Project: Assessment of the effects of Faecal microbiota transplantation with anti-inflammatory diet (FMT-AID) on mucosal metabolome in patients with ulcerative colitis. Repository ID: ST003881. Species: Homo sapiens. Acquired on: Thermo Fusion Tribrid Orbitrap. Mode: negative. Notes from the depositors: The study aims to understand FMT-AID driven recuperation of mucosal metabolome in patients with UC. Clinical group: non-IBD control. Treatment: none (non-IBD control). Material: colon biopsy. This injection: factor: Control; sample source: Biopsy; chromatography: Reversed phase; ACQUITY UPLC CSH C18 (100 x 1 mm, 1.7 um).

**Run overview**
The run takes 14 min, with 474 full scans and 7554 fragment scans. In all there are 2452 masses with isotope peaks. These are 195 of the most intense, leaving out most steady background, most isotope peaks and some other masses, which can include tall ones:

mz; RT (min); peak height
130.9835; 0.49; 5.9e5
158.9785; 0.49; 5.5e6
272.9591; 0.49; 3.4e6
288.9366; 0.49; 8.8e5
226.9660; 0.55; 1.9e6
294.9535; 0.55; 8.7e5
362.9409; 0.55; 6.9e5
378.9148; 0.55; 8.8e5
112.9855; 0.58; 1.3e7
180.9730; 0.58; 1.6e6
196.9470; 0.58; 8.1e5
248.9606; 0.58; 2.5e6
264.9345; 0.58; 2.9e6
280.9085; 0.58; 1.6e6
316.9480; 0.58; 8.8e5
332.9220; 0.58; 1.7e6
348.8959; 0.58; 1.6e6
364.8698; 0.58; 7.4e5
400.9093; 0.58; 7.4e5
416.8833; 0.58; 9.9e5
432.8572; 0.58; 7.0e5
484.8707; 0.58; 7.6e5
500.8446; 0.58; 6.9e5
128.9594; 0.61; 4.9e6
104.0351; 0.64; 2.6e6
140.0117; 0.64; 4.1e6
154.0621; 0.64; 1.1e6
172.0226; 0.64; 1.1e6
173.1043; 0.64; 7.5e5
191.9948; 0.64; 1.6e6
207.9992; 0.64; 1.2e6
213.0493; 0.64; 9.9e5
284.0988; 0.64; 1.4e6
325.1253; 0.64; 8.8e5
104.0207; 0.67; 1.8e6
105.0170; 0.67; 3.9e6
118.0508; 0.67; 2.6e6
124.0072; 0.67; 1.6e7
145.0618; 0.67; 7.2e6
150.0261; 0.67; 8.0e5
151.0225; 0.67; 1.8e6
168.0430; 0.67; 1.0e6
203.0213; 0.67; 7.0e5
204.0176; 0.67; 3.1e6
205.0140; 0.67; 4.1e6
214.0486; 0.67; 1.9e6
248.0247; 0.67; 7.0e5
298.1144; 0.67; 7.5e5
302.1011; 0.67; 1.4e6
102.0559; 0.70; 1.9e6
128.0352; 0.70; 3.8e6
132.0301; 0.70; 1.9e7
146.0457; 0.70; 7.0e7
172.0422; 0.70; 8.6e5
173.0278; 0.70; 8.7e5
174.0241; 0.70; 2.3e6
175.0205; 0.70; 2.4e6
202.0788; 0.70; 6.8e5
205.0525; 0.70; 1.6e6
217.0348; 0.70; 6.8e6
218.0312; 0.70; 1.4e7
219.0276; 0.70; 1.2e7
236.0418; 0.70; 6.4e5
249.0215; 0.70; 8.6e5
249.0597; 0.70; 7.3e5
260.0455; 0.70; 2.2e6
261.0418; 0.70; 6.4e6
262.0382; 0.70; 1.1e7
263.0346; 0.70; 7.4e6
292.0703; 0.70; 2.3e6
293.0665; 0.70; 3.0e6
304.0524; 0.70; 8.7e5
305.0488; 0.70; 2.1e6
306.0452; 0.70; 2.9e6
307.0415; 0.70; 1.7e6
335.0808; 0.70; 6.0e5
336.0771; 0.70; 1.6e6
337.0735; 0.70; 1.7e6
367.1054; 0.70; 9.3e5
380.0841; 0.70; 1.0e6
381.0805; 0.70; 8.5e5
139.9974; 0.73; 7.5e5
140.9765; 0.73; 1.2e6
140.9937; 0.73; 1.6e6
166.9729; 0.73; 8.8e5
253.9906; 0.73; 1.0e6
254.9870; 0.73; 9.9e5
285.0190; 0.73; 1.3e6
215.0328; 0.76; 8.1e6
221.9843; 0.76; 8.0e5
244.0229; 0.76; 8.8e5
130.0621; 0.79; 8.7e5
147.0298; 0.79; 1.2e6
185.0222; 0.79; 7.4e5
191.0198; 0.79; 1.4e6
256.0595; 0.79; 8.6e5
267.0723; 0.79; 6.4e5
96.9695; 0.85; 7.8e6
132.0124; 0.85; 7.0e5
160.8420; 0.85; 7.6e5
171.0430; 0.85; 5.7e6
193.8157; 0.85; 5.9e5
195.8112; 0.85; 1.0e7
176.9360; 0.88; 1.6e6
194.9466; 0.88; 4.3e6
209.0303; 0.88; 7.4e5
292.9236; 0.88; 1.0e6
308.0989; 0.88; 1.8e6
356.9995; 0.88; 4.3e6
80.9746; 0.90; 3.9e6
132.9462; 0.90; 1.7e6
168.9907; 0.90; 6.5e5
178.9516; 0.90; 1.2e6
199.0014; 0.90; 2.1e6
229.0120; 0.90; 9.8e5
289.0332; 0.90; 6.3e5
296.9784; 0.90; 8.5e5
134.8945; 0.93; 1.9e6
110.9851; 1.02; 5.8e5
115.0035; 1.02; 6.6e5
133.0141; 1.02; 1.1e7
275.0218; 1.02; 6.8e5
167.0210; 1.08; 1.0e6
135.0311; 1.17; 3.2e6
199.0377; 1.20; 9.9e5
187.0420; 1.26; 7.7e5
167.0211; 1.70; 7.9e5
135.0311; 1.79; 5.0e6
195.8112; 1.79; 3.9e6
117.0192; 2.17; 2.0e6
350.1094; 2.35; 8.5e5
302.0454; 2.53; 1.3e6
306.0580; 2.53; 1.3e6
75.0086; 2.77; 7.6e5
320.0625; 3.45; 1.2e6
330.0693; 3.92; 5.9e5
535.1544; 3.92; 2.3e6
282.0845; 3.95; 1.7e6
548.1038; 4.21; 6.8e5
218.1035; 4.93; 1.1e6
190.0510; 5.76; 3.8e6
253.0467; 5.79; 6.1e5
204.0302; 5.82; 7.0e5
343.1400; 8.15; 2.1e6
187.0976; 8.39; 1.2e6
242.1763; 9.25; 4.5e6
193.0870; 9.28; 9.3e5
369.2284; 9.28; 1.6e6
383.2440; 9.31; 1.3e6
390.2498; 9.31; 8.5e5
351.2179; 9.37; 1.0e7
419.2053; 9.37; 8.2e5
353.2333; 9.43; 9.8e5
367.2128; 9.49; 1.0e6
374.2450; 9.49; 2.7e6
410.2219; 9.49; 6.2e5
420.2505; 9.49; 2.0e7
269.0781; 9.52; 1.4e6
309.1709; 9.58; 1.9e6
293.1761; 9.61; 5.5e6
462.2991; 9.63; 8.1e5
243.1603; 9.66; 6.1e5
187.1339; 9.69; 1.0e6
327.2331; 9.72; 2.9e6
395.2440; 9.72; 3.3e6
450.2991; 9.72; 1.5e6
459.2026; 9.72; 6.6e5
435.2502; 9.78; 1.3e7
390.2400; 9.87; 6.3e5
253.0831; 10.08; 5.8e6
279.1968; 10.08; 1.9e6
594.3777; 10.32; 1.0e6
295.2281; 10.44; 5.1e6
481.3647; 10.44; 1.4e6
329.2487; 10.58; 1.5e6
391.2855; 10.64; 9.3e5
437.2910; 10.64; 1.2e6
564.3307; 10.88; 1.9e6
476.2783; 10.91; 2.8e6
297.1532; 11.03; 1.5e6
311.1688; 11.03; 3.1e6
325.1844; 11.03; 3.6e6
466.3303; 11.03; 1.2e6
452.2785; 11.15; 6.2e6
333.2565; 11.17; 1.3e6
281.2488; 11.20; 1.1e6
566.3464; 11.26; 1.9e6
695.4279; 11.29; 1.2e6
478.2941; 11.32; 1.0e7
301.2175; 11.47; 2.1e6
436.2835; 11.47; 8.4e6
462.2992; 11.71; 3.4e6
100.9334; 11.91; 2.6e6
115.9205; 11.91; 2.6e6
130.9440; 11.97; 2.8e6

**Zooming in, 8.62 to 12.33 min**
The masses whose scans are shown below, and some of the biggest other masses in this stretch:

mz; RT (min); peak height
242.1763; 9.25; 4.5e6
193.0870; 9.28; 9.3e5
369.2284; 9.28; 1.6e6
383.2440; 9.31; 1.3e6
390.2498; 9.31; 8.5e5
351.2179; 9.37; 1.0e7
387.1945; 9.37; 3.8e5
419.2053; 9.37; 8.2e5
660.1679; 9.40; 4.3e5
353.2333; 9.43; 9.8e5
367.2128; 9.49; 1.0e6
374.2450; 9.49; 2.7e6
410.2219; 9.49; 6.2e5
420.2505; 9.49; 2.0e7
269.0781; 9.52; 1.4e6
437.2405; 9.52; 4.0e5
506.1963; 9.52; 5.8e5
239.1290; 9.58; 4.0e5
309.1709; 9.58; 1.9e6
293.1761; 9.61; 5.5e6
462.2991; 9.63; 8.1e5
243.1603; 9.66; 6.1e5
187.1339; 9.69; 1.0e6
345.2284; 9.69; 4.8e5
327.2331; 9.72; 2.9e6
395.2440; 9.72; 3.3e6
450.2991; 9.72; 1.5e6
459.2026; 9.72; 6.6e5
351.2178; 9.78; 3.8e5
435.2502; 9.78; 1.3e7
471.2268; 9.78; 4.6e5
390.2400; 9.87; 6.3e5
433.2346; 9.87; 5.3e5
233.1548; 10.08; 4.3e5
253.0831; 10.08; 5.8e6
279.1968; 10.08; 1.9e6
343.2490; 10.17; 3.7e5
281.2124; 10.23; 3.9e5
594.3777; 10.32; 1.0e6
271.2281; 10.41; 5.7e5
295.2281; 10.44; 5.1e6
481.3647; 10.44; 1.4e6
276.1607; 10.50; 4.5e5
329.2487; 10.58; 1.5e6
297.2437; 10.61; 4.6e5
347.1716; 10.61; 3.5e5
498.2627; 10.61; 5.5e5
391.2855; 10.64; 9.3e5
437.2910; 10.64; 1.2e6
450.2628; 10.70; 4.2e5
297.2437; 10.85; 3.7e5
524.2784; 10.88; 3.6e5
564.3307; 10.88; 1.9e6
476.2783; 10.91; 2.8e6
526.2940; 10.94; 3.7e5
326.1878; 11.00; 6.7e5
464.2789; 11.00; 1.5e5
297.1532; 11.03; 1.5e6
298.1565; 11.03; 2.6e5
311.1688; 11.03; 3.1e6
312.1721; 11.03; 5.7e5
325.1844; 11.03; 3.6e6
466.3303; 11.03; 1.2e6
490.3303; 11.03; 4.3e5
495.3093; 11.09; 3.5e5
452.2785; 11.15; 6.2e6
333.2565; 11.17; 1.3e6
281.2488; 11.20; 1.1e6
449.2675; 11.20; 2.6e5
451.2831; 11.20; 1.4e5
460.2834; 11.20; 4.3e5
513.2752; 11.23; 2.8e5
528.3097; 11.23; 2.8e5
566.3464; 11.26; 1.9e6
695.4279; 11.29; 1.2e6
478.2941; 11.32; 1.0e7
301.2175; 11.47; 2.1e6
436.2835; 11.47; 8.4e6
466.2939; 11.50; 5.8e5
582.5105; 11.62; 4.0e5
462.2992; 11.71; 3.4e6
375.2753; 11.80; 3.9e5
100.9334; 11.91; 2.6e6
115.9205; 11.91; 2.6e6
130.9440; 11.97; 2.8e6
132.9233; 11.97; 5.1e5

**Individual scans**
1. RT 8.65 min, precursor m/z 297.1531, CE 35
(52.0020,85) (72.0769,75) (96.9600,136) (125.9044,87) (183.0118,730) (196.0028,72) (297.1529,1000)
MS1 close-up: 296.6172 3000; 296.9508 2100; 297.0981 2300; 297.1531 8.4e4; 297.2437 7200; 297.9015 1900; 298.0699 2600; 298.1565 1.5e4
[M-H]- of C16H26O3S; a weak lead is 4-decan-3-ylbenzenesulfonic acid, CCCCCCCC(CC)c1ccc(S(=O)(=O)O)cc1 or something close to it. Likely class: Benzene and substituted derivatives. This scan alone may not settle the call.
Fragment ions: 183.0118 C8H7O3S- | 297.1529 precursor

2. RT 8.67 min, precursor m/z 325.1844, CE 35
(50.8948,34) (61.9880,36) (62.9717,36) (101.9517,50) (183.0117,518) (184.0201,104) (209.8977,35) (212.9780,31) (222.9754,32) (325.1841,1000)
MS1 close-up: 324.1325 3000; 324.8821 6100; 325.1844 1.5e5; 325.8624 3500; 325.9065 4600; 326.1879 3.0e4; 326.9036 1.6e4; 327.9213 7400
Likely formula C18H30O3S ([M-H]-, ion C18H29O3S-). This scan alone may not settle the call.
Fragment ions: 183.0117 C8H7O3S- | 184.0201 C8H8O3S-• | 325.1841 precursor
Chance of each structure for C18H30O3S [M-H]-: 4-dodecan-2-ylbenzenesulfonic acid, CCCCCCCCCCC(C)c1ccc(S(=O)(=O)O)cc1: 0.22 | 4-dodecan-3-ylbenzenesulfonic acid, CCCCCCCCCC(CC)c1ccc(S(=O)(=O)O)cc1: 0.21 | Dodecylbenzenesulfonic acid, CCCCCCCCCCCCc1ccc(S(=O)(=O)O)cc1: 0.04 | other: 0.53

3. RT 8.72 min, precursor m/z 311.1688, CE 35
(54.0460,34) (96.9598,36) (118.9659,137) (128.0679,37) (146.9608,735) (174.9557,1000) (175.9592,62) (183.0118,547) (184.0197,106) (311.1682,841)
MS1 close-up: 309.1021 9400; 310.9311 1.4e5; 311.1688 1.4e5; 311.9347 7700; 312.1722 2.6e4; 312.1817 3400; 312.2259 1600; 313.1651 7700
The ion is C17H27O3S-. This scan alone may not settle the call. Much of the strong signal is not assigned to this ion. The spectrum may be mixed.

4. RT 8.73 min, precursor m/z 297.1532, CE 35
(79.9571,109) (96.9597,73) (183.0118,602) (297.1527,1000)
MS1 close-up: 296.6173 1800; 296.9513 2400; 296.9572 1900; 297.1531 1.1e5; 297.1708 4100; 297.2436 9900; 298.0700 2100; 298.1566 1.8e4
Likely formula C16H26O3S ([M-H]-, ion C16H25O3S-).
Fragment ions: 183.0118 C8H7O3S- | 297.1527 precursor
Chance of each structure for C16H26O3S [M-H]-: 4-decan-3-ylbenzenesulfonic acid, CCCCCCCC(CC)c1ccc(S(=O)(=O)O)cc1: 0.14 | 2-decan-3-ylbenzenesulfonic acid, CCCCCCCC(CC)c1ccccc1S(=O)(=O)O: 0.05 | 4-decylbenzenesulfonic acid, CCCCCCCCCCc1ccc(S(=O)(=O)O)cc1: 0.04 | other: 0.77

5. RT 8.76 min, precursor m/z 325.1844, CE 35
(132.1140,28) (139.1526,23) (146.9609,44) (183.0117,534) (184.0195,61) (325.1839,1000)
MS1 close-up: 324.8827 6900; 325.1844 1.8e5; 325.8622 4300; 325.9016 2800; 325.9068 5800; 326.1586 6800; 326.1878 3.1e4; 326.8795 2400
[M-H]- of C18H30O3S; a weak lead is Dodecylbenzenesulfonic acid, CCCCCCCCCCCCc1ccc(S(=O)(=O)O)cc1 or something close to it.
Fragment ions: 183.0117 C8H7O3S- | 184.0195 C8H8O3S-• | 325.1839 precursor

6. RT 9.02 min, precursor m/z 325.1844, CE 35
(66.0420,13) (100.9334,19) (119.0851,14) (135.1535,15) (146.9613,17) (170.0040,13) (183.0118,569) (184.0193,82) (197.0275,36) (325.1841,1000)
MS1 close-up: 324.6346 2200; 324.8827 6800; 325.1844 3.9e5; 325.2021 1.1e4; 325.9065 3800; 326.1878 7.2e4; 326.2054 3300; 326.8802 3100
[M-H]- of C18H30O3S; a weak lead is 4-dodecan-6-ylbenzenesulfonic acid, CCCCCCC(CCCCC)c1ccc(S(=O)(=O)O)cc1 or something close to it.
Fragment ions: 183.0118 C8H7O3S- | 184.0193 C8H8O3S-• | 197.0275 C9H9O3S- | 325.1841 precursor

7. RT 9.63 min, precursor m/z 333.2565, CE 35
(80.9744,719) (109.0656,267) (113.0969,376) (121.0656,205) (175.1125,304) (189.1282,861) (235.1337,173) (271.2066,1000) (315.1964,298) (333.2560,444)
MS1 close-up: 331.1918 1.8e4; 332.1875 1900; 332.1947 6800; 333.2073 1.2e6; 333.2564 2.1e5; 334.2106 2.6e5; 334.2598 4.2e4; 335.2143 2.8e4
Tentative composition C18H38O3P-. The spectrum may be mixed.

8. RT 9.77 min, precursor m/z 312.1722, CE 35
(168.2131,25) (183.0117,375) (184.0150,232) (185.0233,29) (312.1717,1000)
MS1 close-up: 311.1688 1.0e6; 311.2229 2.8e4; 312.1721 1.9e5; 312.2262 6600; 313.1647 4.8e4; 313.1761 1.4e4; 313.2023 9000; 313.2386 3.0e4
Likely formula C17H28O3S ([M-H]-, ion C17H27O3S-). The selected precursor is its M+1 isotope peak.

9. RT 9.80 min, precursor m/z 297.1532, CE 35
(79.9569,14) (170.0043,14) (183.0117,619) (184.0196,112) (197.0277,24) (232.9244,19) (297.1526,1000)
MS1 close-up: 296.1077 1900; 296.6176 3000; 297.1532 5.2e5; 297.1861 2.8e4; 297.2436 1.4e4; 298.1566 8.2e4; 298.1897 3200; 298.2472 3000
Likely formula C16H26O3S ([M-H]-, ion C16H25O3S-).
Fragment ions: 183.0117 C8H7O3S- | 184.0196 C8H8O3S-• | 297.1526 precursor
Chance of each structure for C16H26O3S [M-H]-: 4-decan-3-ylbenzenesulfonic acid, CCCCCCCC(CC)c1ccc(S(=O)(=O)O)cc1: 0.19 | 4-decan-2-ylbenzenesulfonic acid, CCCCCCCCC(C)c1ccc(S(=O)(=O)O)cc1: 0.07 | 4-decylbenzenesulfonic acid, CCCCCCCCCCc1ccc(S(=O)(=O)O)cc1: 0.05 | 4-decan-5-ylbenzenesulfonic acid, CCCCCC(CCCC)c1ccc(S(=O)(=O)O)cc1: 0.04 | C10-LAS, CCCCCCC(CCC)c1ccc(S(=O)(=O)O)cc1: 0.04 | other: 0.61

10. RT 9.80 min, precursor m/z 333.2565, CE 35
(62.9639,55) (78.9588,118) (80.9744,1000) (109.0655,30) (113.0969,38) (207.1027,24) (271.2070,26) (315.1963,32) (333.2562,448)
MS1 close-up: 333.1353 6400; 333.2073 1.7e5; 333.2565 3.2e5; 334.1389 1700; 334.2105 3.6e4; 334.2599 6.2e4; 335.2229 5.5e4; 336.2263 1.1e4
Likely formula C18H39O3P ([M-H]-, ion C18H38O3P-).
Fragment ions: 78.9588 O3P- | 80.9744 H2O3P- | 333.2562 precursor
Chance of each structure for C18H39O3P [M-H]-: CCCCCCCCCCCCCCCCCCO[PH](=O)O: 0.29 | octadecan-3-yl dihydrogen phosphite, CCCCCCCCCCCCCCCC(CC)OP(O)O: 0.03 | CC(C)CCCCCCCCCCCCCCCOP(O)O (in silico): 0.03 | other: 0.65

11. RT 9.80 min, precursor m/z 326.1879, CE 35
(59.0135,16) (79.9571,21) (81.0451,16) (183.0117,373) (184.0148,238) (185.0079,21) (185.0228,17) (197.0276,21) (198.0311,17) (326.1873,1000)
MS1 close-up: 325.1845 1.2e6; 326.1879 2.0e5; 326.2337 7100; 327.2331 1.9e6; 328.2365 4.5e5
[M-H]- of C18H30O3S; a weak lead is 4-dodecan-6-ylbenzenesulfonic acid, CCCCCCC(CCCCC)c1ccc(S(=O)(=O)O)cc1 or something close to it. The selected precursor is its M+1 isotope peak.

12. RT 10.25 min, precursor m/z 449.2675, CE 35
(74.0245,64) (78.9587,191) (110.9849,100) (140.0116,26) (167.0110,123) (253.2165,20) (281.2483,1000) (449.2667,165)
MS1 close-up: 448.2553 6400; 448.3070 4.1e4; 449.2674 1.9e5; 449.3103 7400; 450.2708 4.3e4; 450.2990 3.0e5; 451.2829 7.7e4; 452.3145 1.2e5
The ion is C22H42O7P-.
Fragment ions: 78.9587 O3P- | 110.9849 CH4O4P- | 167.0110 C4H8O5P- | 281.2483 C18H33O2- | 449.2667 precursor

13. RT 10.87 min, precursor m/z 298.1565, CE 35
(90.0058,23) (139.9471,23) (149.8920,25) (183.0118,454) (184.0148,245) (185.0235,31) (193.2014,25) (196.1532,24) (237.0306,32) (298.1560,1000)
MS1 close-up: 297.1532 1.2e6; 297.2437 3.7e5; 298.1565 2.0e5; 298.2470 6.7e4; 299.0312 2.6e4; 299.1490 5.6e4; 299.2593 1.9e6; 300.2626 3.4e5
Likely formula C16H26O3S ([M-H]-, ion C16H25O3S-). The selected precursor is its M+1 isotope peak.

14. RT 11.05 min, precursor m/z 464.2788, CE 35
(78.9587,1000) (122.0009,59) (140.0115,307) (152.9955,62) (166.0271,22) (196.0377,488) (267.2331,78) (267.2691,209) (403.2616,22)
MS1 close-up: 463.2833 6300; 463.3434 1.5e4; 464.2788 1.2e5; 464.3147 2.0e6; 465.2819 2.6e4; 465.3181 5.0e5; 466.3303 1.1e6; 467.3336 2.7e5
A weak lead: LPE 17:1, C22H44NO7P, [M-H]-. The spectrum may be mixed.
Fragment ions: 78.9587 O3P- | 122.0009 C2H5NO3P- | 140.0115 C2H7NO4P- | 152.9955 C3H6O5P- | 196.0377 C5H11NO5P- | 267.2331 C17H31O2- | 267.2691 C18H35O-

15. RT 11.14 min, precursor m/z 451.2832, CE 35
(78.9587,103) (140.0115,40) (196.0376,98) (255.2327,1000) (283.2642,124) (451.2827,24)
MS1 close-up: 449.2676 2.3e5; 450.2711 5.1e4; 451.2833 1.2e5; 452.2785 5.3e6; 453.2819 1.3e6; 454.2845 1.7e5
The ion is C22H44O7P-. Likely class: Glycerophospholipids.
Fragment ions: 78.9587 O3P- | 255.2327 C16H31O2- | 283.2642 C18H35O2- | 451.2827 precursor

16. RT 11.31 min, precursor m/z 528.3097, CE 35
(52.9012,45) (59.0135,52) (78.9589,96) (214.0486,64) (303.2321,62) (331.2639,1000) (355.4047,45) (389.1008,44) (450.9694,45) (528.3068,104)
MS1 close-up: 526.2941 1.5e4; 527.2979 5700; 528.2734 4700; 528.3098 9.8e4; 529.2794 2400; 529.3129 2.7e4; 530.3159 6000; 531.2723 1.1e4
LPE 22:4, C27H48NO7P, [M-H]-; lysophosphatidylethanolamine by its class-specific fragments. Double-bond position and branching are not determined.
Fragment ions: 59.0135 C2H3O2- | 78.9589 O3P- | 214.0486 C5H13NO6P- | 303.2321 C20H31O2- | 331.2639 C22H35O2- | 528.3068 precursor

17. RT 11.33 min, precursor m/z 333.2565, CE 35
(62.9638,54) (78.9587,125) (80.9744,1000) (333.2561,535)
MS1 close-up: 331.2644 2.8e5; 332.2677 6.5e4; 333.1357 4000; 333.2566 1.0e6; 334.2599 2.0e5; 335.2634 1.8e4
Likely formula C18H39O3P ([M-H]-, ion C18H38O3P-).
Fragment ions: 78.9587 O3P- | 80.9744 H2O3P- | 333.2561 precursor
Chance of each structure for C18H39O3P [M-H]-: CCCCCCCCCCCCCCCCCCO[PH](=O)O: 0.29 | octadecan-3-yl dihydrogen phosphite, CCCCCCCCCCCCCCCC(CC)OP(O)O: 0.03 | CC(C)CCCCCCCCCCCCCCCOP(O)O (in silico): 0.03 | other: 0.65

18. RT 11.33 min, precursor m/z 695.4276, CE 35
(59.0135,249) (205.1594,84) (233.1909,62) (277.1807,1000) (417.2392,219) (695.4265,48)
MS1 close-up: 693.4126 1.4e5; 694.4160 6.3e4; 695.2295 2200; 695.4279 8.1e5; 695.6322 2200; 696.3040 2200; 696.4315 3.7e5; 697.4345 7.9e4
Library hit: Antioxidant 697; C40H60N2O8; [M-H]-; CC(C)(C)c1cc(CCC(=O)OCCNC(=O)C(=O)NCCOC(=O)CCc2cc(C(C)(C)C)c(O)c(C(C)(C)C)c2)cc(C(C)(C)C)c1O.
Fragment ions: 59.0135 C2H3O2- acetate or sugar cross-ring ion | 205.1594 C14H21O- | 233.1909 C16H25O- | 277.1807 C17H25O3- | 417.2392 C23H33N2O5- | 695.4265 precursor

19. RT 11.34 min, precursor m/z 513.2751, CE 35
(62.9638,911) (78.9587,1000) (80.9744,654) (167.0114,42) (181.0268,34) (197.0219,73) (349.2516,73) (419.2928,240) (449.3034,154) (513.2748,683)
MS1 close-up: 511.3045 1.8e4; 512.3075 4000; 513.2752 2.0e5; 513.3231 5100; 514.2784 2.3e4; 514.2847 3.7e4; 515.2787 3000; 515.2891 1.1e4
Formula only (level 4): C23H48O8P2, [M-H]-.
Fragment ions: 78.9587 O3P- | 80.9744 H2O3P- | 167.0114 C4H8O5P- | 349.2516 C18H38O4P- | 419.2928 C22H44O5P- loss of CH3O3P | 513.2748 precursor

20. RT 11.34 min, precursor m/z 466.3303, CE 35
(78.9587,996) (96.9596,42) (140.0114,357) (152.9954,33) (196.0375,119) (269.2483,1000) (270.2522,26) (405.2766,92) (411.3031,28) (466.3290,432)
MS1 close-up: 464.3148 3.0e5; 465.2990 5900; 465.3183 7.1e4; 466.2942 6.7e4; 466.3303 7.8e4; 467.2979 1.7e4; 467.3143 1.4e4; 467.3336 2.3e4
Best formula C23H50NO6P as [M-H]-; not identified further.
Fragment ions: 78.9587 O3P- | 140.0114 C2H7NO4P- | 196.0375 C5H11NO5P- | 269.2483 C17H33O2- | 405.2766 C21H42O5P- loss of C2H7NO | 466.3290 precursor

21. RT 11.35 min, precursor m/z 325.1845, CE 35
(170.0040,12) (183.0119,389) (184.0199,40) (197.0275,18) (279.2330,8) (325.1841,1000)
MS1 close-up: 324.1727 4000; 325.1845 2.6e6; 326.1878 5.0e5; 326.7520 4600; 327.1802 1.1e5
The ion is C18H29O3S-.
Fragment ions: 183.0119 C8H7O3S- | 184.0199 C8H8O3S-• | 197.0275 C9H9O3S- | 325.1841 precursor

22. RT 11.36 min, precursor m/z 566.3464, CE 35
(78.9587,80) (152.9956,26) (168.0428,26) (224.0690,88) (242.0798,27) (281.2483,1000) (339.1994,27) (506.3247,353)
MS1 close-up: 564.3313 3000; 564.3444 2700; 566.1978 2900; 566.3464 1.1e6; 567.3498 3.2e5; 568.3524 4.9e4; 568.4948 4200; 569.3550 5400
[M+HCOO]- of LPC 18:1, C26H52NO7P (rule-based lipid annotation).
Fragment ions: 78.9587 O3P- | 224.0690 C7H15NO5P- | 281.2483 C18H33O2- | 506.3247 C25H49NO7P- loss of C2H4O2

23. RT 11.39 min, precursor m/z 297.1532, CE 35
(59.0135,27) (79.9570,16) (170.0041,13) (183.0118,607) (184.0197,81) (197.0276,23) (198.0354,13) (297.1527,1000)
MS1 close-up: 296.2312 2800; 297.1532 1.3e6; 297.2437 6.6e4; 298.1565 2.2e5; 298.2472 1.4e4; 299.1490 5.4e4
Likely formula C16H26O3S ([M-H]-, ion C16H25O3S-).
Fragment ions: 59.0135 C2H3O2- | 183.0118 C8H7O3S- | 184.0197 C8H8O3S-• | 297.1527 precursor
Chance of each structure for C16H26O3S [M-H]-: 4-decan-3-ylbenzenesulfonic acid, CCCCCCCC(CC)c1ccc(S(=O)(=O)O)cc1: 0.19 | 4-decan-2-ylbenzenesulfonic acid, CCCCCCCCC(C)c1ccc(S(=O)(=O)O)cc1: 0.07 | 4-decylbenzenesulfonic acid, CCCCCCCCCCc1ccc(S(=O)(=O)O)cc1: 0.05 | 4-decan-5-ylbenzenesulfonic acid, CCCCCC(CCCC)c1ccc(S(=O)(=O)O)cc1: 0.04 | C10-LAS, CCCCCCC(CCC)c1ccc(S(=O)(=O)O)cc1: 0.04 | other: 0.61

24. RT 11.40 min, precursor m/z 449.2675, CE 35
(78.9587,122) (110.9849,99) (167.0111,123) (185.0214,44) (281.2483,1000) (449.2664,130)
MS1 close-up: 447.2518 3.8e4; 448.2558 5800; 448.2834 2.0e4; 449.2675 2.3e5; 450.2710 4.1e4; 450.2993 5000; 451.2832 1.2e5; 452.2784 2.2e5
The ion is C22H42O7P-.
Fragment ions: 78.9587 O3P- | 110.9849 CH4O4P- | 167.0111 C4H8O5P- | 185.0214 C4H10O6P- | 281.2483 C18H33O2- | 449.2664 precursor

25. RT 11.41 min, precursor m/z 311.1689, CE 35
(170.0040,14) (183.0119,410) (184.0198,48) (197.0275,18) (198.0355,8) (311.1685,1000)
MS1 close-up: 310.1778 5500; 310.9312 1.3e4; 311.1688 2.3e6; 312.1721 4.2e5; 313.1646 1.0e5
The ion is C17H27O3S-. Likely class: Benzene and substituted derivatives.
Fragment ions: 183.0119 C8H7O3S- | 184.0198 C8H8O3S-• | 197.0275 C9H9O3S- | 311.1685 precursor

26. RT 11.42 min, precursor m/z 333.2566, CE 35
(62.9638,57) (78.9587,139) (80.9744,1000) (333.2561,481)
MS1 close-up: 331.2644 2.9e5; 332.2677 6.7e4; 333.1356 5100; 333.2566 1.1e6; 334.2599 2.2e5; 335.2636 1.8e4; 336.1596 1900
Likely formula C18H39O3P ([M-H]-, ion C18H38O3P-).
Fragment ions: 78.9587 O3P- | 80.9744 H2O3P- | 333.2561 precursor
Chance of each structure for C18H39O3P [M-H]-: CCCCCCCCCCCCCCCCCCO[PH](=O)O: 0.29 | octadecan-3-yl dihydrogen phosphite, CCCCCCCCCCCCCCCC(CC)OP(O)O: 0.03 | CC(C)CCCCCCCCCCCCCCCOP(O)O (in silico): 0.03 | other: 0.65

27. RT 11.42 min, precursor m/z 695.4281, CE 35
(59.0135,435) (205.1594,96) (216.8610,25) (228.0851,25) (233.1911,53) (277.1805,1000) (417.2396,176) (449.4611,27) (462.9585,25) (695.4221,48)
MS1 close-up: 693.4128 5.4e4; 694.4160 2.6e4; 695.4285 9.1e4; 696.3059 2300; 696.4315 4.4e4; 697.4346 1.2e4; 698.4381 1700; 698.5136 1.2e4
[M-H]- of Antioxidant 697 (C40H60N2O8); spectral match. CC(C)(C)c1cc(CCC(=O)OCCNC(=O)C(=O)NCCOC(=O)CCc2cc(C(C)(C)C)c(O)c(C(C)(C)C)c2)cc(C(C)(C)C)c1O.
Fragment ions: 59.0135 C2H3O2- acetate or sugar cross-ring ion | 205.1594 C14H21O- | 233.1911 C16H25O- | 277.1805 C17H25O3- | 417.2396 C23H33N2O5- | 695.4221 precursor

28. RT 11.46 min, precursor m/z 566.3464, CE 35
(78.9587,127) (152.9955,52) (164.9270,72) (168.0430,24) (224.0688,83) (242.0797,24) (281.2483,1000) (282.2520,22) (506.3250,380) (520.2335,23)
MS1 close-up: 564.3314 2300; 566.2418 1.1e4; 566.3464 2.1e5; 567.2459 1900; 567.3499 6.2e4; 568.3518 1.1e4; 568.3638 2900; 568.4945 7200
Level 3: LPC 18:1 | C26H52NO7P | [M+HCOO]-.
Fragment ions: 78.9587 O3P- | 152.9955 C3H6O5P- | 224.0688 C7H15NO5P- | 281.2483 C18H33O2- | 506.3250 C25H49NO7P- loss of C2H4O2

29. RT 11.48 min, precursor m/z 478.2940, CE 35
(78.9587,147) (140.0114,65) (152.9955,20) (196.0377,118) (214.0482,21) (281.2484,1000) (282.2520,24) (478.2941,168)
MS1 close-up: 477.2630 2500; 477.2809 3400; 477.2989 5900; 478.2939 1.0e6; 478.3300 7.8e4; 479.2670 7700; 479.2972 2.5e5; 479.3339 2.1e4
Fragments are those of a lysophosphatidylethanolamine. Mass fits LPE 18:1, C23H46NO7P, as [M-H]-.
Fragment ions: 78.9587 O3P- | 140.0114 C2H7NO4P- | 196.0377 C5H11NO5P- | 281.2484 C18H33O2- | 478.2941 precursor

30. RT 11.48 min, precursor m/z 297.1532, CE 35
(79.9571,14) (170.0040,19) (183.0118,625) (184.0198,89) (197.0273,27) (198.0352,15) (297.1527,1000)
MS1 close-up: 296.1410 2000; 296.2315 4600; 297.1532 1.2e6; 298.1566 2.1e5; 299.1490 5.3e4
Likely formula C16H26O3S ([M-H]-, ion C16H25O3S-).
Fragment ions: 183.0118 C8H7O3S- | 184.0198 C8H8O3S-• | 197.0273 C9H9O3S- | 297.1527 precursor
Chance of each structure for C16H26O3S [M-H]-: 4-decan-3-ylbenzenesulfonic acid, CCCCCCCC(CC)c1ccc(S(=O)(=O)O)cc1: 0.19 | 4-decan-2-ylbenzenesulfonic acid, CCCCCCCCC(C)c1ccc(S(=O)(=O)O)cc1: 0.07 | 4-decylbenzenesulfonic acid, CCCCCCCCCCc1ccc(S(=O)(=O)O)cc1: 0.05 | 4-decan-5-ylbenzenesulfonic acid, CCCCCC(CCCC)c1ccc(S(=O)(=O)O)cc1: 0.04 | C10-LAS, CCCCCCC(CCC)c1ccc(S(=O)(=O)O)cc1: 0.04 | other: 0.61

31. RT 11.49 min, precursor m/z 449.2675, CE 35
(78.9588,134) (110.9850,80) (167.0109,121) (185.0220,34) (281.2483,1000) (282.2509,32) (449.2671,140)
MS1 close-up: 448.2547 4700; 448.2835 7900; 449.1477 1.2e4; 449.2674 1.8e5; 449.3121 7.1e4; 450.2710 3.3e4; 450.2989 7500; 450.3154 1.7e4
The ion is C22H42O7P-.
Fragment ions: 78.9588 O3P- | 110.9850 CH4O4P- | 167.0109 C4H8O5P- | 281.2483 C18H33O2- | 449.2671 precursor

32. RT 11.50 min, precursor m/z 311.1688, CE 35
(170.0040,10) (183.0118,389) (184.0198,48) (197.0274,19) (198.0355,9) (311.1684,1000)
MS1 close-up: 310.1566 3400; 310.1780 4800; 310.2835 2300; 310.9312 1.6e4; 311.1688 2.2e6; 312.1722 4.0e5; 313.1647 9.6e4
The ion is C17H27O3S-. Likely class: Benzene and substituted derivatives.
Fragment ions: 183.0118 C8H7O3S- | 184.0198 C8H8O3S-• | 197.0274 C9H9O3S- | 311.1684 precursor

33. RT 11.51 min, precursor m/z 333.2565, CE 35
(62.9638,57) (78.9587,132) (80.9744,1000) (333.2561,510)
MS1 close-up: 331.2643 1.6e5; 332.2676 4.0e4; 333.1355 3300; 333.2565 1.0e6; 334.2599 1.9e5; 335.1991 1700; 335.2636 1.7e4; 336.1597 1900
Likely formula C18H39O3P ([M-H]-, ion C18H38O3P-).
Fragment ions: 78.9587 O3P- | 80.9744 H2O3P- | 333.2561 precursor
Chance of each structure for C18H39O3P [M-H]-: CCCCCCCCCCCCCCCCCCO[PH](=O)O: 0.29 | octadecan-3-yl dihydrogen phosphite, CCCCCCCCCCCCCCCC(CC)OP(O)O: 0.03 | CC(C)CCCCCCCCCCCCCCCOP(O)O (in silico): 0.03 | other: 0.65

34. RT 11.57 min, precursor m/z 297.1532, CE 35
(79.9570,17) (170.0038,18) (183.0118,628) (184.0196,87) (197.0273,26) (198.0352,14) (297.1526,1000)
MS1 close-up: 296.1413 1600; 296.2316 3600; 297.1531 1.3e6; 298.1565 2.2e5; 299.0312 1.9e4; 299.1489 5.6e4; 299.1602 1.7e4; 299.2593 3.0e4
Likely formula C16H26O3S ([M-H]-, ion C16H25O3S-). Likely class: Benzene and substituted derivatives.
Fragment ions: 183.0118 C8H7O3S- | 184.0196 C8H8O3S-• | 197.0273 C9H9O3S- | 297.1526 precursor
Chance of each structure for C16H26O3S [M-H]-: 4-decan-3-ylbenzenesulfonic acid, CCCCCCCC(CC)c1ccc(S(=O)(=O)O)cc1: 0.19 | 4-decan-2-ylbenzenesulfonic acid, CCCCCCCCC(C)c1ccc(S(=O)(=O)O)cc1: 0.07 | 4-decylbenzenesulfonic acid, CCCCCCCCCCc1ccc(S(=O)(=O)O)cc1: 0.05 | 4-decan-5-ylbenzenesulfonic acid, CCCCCC(CCCC)c1ccc(S(=O)(=O)O)cc1: 0.04 | C10-LAS, CCCCCCC(CCC)c1ccc(S(=O)(=O)O)cc1: 0.04 | other: 0.61

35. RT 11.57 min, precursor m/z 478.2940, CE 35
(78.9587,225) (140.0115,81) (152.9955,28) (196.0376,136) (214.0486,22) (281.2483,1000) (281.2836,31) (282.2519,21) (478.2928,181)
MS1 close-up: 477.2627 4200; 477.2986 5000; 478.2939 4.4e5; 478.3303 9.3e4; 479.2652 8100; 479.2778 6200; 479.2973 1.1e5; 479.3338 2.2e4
Level 3: LPE 18:1 | C23H46NO7P | [M-H]-. Double-bond position and branching are not determined.
Fragment ions: 78.9587 O3P- | 140.0115 C2H7NO4P- | 196.0376 C5H11NO5P- | 281.2483 C18H33O2- | 478.2928 precursor

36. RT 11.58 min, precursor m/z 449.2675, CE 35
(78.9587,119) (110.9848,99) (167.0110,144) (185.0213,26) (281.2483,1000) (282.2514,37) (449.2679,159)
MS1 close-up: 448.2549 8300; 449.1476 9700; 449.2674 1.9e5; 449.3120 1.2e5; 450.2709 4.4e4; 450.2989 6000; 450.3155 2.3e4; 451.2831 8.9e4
The ion is C22H42O7P-.
Fragment ions: 78.9587 O3P- | 110.9848 CH4O4P- | 167.0110 C4H8O5P- | 281.2483 C18H33O2- | 449.2679 precursor

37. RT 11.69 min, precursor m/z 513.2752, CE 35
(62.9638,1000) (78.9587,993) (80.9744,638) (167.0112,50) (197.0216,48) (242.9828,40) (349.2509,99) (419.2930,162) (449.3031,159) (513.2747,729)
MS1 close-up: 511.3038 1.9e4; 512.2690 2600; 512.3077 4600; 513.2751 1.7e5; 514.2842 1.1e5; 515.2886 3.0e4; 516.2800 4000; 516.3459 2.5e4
Candidate ion formulas, none certain: C23H47O8P2- 0.76. Under C23H47O8P2-: fragment formulas: 419.2930 C22H44O5P-, 349.2509 C18H38O4P-, 242.9828 C5H9O7P2-, 167.0112 C4H8O5P-, 80.9744 H2O3P-, 78.9587 O3P-. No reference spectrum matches.

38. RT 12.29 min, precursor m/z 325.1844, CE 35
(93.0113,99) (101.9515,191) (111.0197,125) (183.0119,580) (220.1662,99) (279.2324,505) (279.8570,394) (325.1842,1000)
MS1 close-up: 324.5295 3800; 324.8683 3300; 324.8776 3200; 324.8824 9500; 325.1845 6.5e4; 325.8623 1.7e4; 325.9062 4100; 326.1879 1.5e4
The ion is C18H29O3S-. This scan alone may not settle the call.

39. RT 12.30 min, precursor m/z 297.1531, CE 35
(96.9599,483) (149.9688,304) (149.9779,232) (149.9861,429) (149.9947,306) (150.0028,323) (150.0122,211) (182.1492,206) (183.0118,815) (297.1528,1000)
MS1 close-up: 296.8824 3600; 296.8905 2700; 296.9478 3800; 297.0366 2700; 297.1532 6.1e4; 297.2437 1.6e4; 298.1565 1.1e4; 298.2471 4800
The ion is C16H25O3S-. This scan alone may not settle the call. Much of the strong signal is not assigned to this ion.

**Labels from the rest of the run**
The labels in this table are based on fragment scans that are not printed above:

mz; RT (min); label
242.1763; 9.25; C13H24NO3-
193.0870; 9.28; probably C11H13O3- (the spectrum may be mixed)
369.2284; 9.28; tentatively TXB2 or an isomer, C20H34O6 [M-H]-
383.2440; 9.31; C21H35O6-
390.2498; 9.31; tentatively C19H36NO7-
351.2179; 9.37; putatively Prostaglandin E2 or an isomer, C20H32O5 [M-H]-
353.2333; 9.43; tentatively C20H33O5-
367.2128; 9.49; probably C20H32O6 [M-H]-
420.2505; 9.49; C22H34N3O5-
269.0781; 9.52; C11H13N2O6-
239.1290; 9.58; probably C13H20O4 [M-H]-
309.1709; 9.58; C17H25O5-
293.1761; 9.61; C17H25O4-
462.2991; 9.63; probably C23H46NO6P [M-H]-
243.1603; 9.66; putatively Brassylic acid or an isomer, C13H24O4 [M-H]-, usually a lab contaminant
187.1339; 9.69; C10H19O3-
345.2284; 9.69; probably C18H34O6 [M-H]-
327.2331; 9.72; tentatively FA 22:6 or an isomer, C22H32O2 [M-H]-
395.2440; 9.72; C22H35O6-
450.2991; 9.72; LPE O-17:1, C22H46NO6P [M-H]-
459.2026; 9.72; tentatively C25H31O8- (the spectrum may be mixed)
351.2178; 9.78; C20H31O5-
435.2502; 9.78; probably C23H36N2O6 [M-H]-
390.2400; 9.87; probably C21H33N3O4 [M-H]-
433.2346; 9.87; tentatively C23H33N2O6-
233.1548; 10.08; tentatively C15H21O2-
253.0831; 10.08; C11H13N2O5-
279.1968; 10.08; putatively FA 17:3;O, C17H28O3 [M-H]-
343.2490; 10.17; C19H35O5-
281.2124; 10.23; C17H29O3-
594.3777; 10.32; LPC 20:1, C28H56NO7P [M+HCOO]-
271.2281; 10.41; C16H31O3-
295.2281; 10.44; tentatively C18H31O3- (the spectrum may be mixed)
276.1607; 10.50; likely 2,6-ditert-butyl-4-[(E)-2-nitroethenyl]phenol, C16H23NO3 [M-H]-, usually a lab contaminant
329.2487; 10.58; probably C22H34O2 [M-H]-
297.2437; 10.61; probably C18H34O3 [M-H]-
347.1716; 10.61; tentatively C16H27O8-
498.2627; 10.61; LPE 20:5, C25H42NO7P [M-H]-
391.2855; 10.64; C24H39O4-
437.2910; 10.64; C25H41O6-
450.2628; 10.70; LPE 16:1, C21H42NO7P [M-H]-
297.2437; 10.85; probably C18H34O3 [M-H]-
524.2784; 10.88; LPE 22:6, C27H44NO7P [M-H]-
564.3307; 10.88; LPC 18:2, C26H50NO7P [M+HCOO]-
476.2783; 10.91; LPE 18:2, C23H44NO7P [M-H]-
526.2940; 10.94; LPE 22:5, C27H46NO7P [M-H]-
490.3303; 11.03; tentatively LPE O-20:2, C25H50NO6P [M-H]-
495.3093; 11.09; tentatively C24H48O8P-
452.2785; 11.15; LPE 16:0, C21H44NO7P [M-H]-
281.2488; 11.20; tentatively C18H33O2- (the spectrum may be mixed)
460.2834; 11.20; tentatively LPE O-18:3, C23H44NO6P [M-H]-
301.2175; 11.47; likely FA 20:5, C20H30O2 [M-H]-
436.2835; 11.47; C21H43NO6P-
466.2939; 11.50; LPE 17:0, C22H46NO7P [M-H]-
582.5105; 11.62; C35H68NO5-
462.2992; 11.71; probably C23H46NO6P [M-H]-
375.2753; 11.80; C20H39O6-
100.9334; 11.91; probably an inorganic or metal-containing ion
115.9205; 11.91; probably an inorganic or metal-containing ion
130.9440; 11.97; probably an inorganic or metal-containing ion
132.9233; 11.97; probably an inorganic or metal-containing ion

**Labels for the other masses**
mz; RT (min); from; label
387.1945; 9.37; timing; probably [M+Cl]- of the molecule that gives 351.2179 (putatively Prostaglandin E2 or an isomer)
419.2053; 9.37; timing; probably [M-H+HCOONa]- of the molecule that gives 351.2179 (putatively Prostaglandin E2 or an isomer)
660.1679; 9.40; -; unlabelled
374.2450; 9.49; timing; probably [M-H]- of the molecule that gives 420.2505 (C21H33N3O3)
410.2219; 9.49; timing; probably [M+Cl]- of the molecule that gives 420.2505 (C21H33N3O3)
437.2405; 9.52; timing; probably [M+NO3]- of the molecule that gives 420.2505 (C21H33N3O3)
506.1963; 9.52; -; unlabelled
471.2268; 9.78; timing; probably [M+Cl]- of the molecule that gives 435.2502 (C23H36N2O6)
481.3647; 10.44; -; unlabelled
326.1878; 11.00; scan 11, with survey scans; probably an isotope peak of 325.1844
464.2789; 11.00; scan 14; tentatively LPE 17:1, C22H44NO7P [M-H]- (the spectrum may be mixed), often an added standard
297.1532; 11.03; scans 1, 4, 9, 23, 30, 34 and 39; tentatively 4-decan-3-ylbenzenesulfonic acid or an isomer, C16H26O3S [M-H]-, usually a lab contaminant
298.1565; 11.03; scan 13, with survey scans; probably an isotope peak of 297.1532
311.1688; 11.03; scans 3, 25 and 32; probably C17H27O3S- (the spectrum may be mixed)
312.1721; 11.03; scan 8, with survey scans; probably an isotope peak of 311.1688
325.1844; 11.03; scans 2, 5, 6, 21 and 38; tentatively Dodecylbenzenesulfonic acid or an isomer, C18H30O3S [M-H]-, usually a lab contaminant
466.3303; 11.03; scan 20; probably C23H50NO6P [M-H]-
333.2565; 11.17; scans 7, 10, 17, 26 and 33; probably C18H39O3P [M-H]-
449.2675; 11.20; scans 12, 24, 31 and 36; C22H42O7P-
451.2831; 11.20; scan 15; C22H44O7P-
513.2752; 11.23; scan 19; probably C23H48O8P2 [M-H]-
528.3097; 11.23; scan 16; LPE 22:4, C27H48NO7P [M-H]-
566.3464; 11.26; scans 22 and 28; LPC 18:1, C26H52NO7P [M+HCOO]-
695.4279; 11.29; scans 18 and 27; putatively Antioxidant 697, C40H60N2O8 [M-H]-, usually a lab contaminant
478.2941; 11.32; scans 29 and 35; LPE 18:1, C23H46NO7P [M-H]-

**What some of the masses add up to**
- At 9.37 min, 3 masses probably come from one molecule, putatively Prostaglandin E2 or an isomer (C20H32O5): 351.2179 [M-H]-, 387.1945 [M+Cl]- and 419.2053 [M-H+HCOONa]-.
- At 9.49 min, 4 masses probably come from one molecule, C21H33N3O3: 420.2505 [M+HCOO]-, 374.2450 [M-H]-, 410.2219 [M+Cl]- and 437.2405 [M+NO3]-.
- At 9.78 min, 2 masses probably come from one molecule, C23H36N2O6: 435.2502 [M-H]- and 471.2268 [M+Cl]-.